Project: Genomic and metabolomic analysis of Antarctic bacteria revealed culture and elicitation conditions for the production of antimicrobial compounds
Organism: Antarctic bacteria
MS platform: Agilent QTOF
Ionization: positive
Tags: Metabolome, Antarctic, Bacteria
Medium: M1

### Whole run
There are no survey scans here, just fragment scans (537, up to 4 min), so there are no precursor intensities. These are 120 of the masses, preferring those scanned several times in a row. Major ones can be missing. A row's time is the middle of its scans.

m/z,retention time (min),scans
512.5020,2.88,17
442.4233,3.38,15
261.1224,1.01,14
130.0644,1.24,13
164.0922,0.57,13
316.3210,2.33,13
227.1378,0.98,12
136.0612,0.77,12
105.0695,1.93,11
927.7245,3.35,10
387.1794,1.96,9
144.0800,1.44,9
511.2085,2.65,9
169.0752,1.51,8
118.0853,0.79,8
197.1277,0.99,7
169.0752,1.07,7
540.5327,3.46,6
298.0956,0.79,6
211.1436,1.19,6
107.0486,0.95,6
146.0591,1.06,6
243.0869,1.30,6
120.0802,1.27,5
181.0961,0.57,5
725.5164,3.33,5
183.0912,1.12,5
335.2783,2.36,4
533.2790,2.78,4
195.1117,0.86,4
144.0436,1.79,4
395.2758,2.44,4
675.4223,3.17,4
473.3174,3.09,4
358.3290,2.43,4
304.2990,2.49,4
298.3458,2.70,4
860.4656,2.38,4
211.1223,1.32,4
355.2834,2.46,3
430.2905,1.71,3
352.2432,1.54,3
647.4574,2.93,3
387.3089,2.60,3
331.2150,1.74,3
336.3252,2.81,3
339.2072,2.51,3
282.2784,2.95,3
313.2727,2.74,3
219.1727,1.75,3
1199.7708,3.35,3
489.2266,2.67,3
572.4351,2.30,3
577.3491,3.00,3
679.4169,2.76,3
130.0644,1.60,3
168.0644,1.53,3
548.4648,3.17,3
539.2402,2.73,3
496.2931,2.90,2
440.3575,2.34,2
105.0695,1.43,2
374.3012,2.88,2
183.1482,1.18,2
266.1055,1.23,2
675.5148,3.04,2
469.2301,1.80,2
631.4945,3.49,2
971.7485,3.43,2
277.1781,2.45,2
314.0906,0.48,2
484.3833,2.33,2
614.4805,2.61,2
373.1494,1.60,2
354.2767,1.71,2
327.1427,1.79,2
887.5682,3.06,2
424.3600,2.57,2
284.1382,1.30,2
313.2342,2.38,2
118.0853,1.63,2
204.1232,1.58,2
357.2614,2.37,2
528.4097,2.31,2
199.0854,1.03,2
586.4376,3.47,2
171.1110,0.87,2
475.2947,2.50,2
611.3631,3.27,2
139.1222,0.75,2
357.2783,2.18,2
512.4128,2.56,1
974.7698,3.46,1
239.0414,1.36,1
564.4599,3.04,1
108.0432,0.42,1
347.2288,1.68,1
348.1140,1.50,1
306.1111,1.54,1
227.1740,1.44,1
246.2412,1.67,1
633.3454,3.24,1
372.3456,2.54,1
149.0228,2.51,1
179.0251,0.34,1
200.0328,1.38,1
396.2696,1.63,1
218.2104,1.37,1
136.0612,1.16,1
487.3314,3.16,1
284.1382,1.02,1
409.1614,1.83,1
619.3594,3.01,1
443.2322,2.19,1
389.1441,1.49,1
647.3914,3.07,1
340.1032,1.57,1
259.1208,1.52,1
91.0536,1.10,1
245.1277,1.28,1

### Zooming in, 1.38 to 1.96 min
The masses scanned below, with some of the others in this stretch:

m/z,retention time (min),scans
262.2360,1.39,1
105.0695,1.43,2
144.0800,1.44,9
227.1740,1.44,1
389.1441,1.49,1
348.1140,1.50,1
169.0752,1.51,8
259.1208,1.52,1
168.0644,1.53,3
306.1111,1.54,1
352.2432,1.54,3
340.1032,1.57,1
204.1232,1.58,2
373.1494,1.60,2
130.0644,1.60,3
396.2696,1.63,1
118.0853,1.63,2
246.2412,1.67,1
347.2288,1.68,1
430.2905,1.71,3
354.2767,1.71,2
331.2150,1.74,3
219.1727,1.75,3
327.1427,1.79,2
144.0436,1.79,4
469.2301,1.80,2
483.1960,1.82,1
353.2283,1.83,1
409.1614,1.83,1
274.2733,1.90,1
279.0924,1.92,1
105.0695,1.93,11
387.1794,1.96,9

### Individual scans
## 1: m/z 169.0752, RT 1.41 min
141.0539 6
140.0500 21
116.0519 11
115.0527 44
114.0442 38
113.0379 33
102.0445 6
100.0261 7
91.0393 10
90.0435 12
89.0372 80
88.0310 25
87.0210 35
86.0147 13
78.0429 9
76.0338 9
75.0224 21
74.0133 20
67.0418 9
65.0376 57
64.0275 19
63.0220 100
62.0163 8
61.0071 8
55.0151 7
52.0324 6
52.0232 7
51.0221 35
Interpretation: [M+H]+ of C11H8N2; best candidate, uncertain: Norharman, c1ccc2c(c1)[nH]c1cnccc12.
Assigned peaks: 140.0500 C10H6N+ (loss of CH3N) | 115.0527 C9H7+ (loss of C2H2N2) | 113.0379 C9H5+ (loss of C2H4N2) | 89.0372 C7H5+ (loss of C4H4N2) | 65.0376 C5H5+ | 63.0220 C5H3+ | 51.0221 C4H3+
Structure candidates for C11H8N2 [M+H]+, most likely first: Norharman, c1ccc2c(c1)[nH]c1cnccc12 (0.53) | C1=Cc2c[nH]c3cccc(c23)C=N1 (0.04) | none of these (0.43)

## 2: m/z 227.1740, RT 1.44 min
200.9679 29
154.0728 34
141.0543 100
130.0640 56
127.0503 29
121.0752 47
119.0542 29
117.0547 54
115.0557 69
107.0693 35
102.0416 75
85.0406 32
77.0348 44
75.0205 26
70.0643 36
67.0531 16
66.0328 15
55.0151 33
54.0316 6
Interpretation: Tentative composition C12H23N2O2+. A better scan would help confirm this. Some main peaks are unassigned, so the spectrum may be mixed.

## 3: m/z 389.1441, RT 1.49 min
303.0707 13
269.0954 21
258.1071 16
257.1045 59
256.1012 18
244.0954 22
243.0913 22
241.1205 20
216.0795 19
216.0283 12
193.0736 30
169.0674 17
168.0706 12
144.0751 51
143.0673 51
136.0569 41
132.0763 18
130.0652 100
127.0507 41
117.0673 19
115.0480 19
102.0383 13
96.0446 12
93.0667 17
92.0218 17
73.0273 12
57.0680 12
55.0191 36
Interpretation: Losses from the precursor: C5H8O4 to 257.1045. Fragments with one fitting formula: 144.0751 C5H10N3O2+, 130.0652 C9H8N+, 73.0273 C3H5O2+, 55.0191 C3H3O+. Possible markers: 130.0652 (indole methylene).

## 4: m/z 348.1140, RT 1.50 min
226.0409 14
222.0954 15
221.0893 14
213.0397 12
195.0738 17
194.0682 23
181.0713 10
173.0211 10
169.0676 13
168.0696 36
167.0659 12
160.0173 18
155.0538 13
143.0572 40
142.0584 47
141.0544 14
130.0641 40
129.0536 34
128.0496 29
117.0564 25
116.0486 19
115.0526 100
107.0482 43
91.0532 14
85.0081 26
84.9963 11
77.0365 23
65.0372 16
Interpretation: Fragments with one fitting formula: 128.0496 C9H6N+.

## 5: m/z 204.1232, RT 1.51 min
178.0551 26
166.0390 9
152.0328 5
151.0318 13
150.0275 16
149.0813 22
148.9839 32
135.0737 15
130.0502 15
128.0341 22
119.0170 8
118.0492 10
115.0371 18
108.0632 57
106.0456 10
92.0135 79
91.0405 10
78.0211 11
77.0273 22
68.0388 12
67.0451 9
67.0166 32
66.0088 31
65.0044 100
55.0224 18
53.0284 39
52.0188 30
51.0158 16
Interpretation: Tentative composition C10H14N5+. A better scan would help confirm this. Some main peaks are unassigned, so the spectrum may be mixed.

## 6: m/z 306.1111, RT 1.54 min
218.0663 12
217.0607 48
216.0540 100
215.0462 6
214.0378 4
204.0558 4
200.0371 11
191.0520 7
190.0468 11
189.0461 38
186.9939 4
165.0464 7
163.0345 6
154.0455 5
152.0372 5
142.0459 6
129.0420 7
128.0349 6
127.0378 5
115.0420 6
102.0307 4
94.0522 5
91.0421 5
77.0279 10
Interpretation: The ion is C19H16NO3+. A better scan would help confirm this. Some main peaks are unassigned, so the spectrum may be mixed.

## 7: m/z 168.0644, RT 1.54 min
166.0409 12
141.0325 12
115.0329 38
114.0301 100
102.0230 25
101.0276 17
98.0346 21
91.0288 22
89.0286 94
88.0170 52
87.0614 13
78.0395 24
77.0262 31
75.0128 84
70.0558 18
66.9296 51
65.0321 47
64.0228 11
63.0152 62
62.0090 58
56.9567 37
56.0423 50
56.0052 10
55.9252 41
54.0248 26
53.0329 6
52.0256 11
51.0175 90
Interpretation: Tentative composition C8H10NO3+. Some main peaks are unassigned, so the spectrum may be mixed.

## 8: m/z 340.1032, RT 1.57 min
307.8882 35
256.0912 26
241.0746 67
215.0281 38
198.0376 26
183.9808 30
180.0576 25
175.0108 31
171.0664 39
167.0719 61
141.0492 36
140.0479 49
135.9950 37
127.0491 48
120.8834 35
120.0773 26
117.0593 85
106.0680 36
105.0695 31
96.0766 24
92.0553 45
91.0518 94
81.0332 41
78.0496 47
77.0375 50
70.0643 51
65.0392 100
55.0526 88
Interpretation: Fragments with one fitting formula: 70.0643 C4H8N+, 65.0392 C5H5+, 55.0526 C4H7+. Possible markers: 70.0643 (proline immonium).

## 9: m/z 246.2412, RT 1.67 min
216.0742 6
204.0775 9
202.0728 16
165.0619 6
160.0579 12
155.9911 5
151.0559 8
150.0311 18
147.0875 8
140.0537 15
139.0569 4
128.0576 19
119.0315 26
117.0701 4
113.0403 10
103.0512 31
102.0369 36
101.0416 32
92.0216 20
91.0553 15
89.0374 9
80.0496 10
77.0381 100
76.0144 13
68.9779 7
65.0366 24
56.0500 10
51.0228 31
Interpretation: The ion is C14H32NO2+. A better scan would help confirm this. Some main peaks are unassigned, so the spectrum may be mixed.

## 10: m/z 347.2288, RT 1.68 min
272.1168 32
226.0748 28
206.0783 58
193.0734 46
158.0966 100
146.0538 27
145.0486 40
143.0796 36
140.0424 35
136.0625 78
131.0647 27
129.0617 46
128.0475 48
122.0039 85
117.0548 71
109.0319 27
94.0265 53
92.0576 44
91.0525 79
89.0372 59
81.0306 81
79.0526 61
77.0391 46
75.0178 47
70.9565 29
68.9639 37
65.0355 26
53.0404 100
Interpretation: Fragments with one fitting formula: 158.0966 C11H12N+, 77.0391 C6H5+.

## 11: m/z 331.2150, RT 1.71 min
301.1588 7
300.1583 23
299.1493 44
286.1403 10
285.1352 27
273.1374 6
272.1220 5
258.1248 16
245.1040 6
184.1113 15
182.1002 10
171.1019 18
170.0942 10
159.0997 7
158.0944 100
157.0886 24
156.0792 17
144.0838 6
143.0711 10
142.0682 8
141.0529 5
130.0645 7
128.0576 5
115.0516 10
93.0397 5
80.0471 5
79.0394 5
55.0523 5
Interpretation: [M]+ of C23H27N2; best candidate, uncertain: CN1C(=CC2=[N+](C)c3ccccc3C2(C)C)C(C)(C)c2ccccc21.
Assigned peaks: 273.1374 C19H17N2+ (loss of C4H10) | 258.1248 C19H16N+ (loss of C4H11N) | 245.1040 C17H13N2+ (loss of C6H14) | 184.1113 C13H14N+ | 170.0942 C12H12N+ | 158.0944 C11H12N+ | 156.0792 C11H10N+ | 130.0645 C9H8N+
Structure candidates for C23H27N2 [M]+, most likely first: CN1C(=CC2=[N+](C)c3ccccc3C2(C)C)C(C)(C)c2ccccc21 (0.58) | none of these (0.42)

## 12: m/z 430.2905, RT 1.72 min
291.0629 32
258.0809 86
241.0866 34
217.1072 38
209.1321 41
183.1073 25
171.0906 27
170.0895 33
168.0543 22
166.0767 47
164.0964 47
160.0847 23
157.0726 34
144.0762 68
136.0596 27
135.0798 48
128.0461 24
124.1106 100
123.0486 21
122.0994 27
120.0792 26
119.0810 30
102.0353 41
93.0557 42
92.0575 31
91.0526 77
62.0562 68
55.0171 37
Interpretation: Tentative composition C26H40NO4+. A better scan would help confirm this.
Assigned peaks: 209.1321 C16H17+ | 136.0596 C4H10NO4+ | 135.0798 C9H11O+ | 124.1106 C8H14N+ | 120.0792 C8H10N+ | 93.0557 C3H9O3+ | 91.0526 C7H7+ | 55.0171 C3H3O+

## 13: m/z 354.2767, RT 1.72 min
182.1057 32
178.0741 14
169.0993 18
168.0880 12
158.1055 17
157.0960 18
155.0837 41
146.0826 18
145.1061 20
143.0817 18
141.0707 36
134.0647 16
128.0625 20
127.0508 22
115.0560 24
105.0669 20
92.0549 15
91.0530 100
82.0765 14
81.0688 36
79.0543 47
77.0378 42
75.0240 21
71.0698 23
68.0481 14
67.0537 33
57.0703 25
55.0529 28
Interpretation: Tentative composition C24H36NO+. This ion alone may not settle the call.
Assigned peaks: 169.0993 C13H13+ | 155.0837 C12H11+ | 141.0707 C11H9+ | 91.0530 C7H7+ | 81.0688 C6H9+ | 79.0543 C6H7+ | 77.0378 C6H5+ | 68.0481 C4H6N+ | 67.0537 C5H7+ | 57.0703 C4H9+ | 55.0529 C4H7+

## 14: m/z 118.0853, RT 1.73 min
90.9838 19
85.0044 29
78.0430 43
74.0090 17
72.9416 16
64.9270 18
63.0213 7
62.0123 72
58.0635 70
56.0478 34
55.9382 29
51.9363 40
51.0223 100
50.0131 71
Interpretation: The ion is C5H12NO2+. A better scan would help confirm this. Some main peaks are unassigned, so the spectrum may be mixed.

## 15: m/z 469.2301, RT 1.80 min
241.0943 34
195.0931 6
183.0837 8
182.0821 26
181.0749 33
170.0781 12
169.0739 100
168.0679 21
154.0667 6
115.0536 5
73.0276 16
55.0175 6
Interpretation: Fragments with one fitting formula: 73.0276 C3H5O2+, 55.0175 C3H3O+.

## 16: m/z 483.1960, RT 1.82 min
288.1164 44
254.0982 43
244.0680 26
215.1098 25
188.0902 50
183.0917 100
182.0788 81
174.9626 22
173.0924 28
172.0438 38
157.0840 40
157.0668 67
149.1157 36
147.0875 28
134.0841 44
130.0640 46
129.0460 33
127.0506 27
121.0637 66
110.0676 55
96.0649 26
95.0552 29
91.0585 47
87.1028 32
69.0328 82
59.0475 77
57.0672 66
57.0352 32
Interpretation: Fragments with one fitting formula: 149.1157 C7H17O3+, 59.0475 C3H7O+.

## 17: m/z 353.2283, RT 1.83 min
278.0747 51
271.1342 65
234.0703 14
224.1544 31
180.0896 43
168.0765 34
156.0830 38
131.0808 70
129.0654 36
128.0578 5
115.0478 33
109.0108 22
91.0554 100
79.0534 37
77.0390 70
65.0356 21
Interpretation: Tentative composition C20H33O5+. A better scan would help confirm this. Some main peaks are unassigned, so the spectrum may be mixed.

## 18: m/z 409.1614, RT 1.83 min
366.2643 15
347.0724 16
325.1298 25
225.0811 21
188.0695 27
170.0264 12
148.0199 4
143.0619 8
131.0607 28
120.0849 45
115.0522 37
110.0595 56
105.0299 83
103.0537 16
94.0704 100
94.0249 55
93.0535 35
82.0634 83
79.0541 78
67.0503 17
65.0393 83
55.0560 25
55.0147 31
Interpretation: Fragments with one fitting formula: 93.0535 C3H9O3+, 79.0541 C6H7+, 65.0393 C5H5+.

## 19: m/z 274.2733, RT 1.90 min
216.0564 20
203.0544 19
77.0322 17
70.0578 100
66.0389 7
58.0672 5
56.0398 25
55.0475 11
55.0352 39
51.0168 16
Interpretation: Tentative composition C16H36NO2+. Some main peaks are unassigned, so the spectrum may be mixed.

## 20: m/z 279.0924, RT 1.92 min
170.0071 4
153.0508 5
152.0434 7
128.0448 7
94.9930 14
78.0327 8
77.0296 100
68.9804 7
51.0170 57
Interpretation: Tentative composition C8H15N4O7+. A better scan would help confirm this. Some main peaks are unassigned, so the spectrum may be mixed.

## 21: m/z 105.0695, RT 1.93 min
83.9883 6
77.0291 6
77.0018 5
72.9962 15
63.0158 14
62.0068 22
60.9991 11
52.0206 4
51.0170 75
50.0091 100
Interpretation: The ion is C8H9+. Some main peaks are unassigned, so the spectrum may be mixed.

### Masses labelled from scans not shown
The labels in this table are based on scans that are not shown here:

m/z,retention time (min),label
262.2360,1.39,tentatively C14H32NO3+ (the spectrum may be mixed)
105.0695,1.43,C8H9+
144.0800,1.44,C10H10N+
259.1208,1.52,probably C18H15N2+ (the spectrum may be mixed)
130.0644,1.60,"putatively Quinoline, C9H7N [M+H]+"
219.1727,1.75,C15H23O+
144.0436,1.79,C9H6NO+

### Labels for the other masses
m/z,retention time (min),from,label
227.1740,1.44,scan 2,tentatively C12H23N2O2+ (the spectrum may be mixed)
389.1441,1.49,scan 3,not assigned
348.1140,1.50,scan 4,not assigned
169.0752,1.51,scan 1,"tentatively Norharman, C11H8N2 [M+H]+"
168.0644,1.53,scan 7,tentatively C8H10NO3+ (the spectrum may be mixed)
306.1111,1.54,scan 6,probably C19H16NO3+ (the spectrum may be mixed)
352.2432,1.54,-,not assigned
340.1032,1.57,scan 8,not assigned
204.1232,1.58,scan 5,tentatively C10H14N5+ (the spectrum may be mixed)
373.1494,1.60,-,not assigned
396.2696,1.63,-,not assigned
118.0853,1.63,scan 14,probably C5H12NO2+ (the spectrum may be mixed)
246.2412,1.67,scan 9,probably C14H32NO2+ (the spectrum may be mixed)
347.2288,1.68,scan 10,not assigned
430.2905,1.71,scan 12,tentatively C26H40NO4+
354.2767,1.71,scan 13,tentatively C24H36NO+
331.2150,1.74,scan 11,"tentatively CN1C(=CC2=[N+](C)c3ccccc3C2(C)C)C(C)(C)c2ccccc21, C23H27N2 [M]+, usually a lab contaminant"
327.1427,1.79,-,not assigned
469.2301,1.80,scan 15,not assigned
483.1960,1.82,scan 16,not assigned
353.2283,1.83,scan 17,tentatively C20H33O5+ (the spectrum may be mixed)
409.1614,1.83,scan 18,not assigned
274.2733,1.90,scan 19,tentatively C16H36NO2+ (the spectrum may be mixed)
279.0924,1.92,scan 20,tentatively C8H15N4O7+ (the spectrum may be mixed)
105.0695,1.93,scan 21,probably C8H9+ (the spectrum may be mixed)
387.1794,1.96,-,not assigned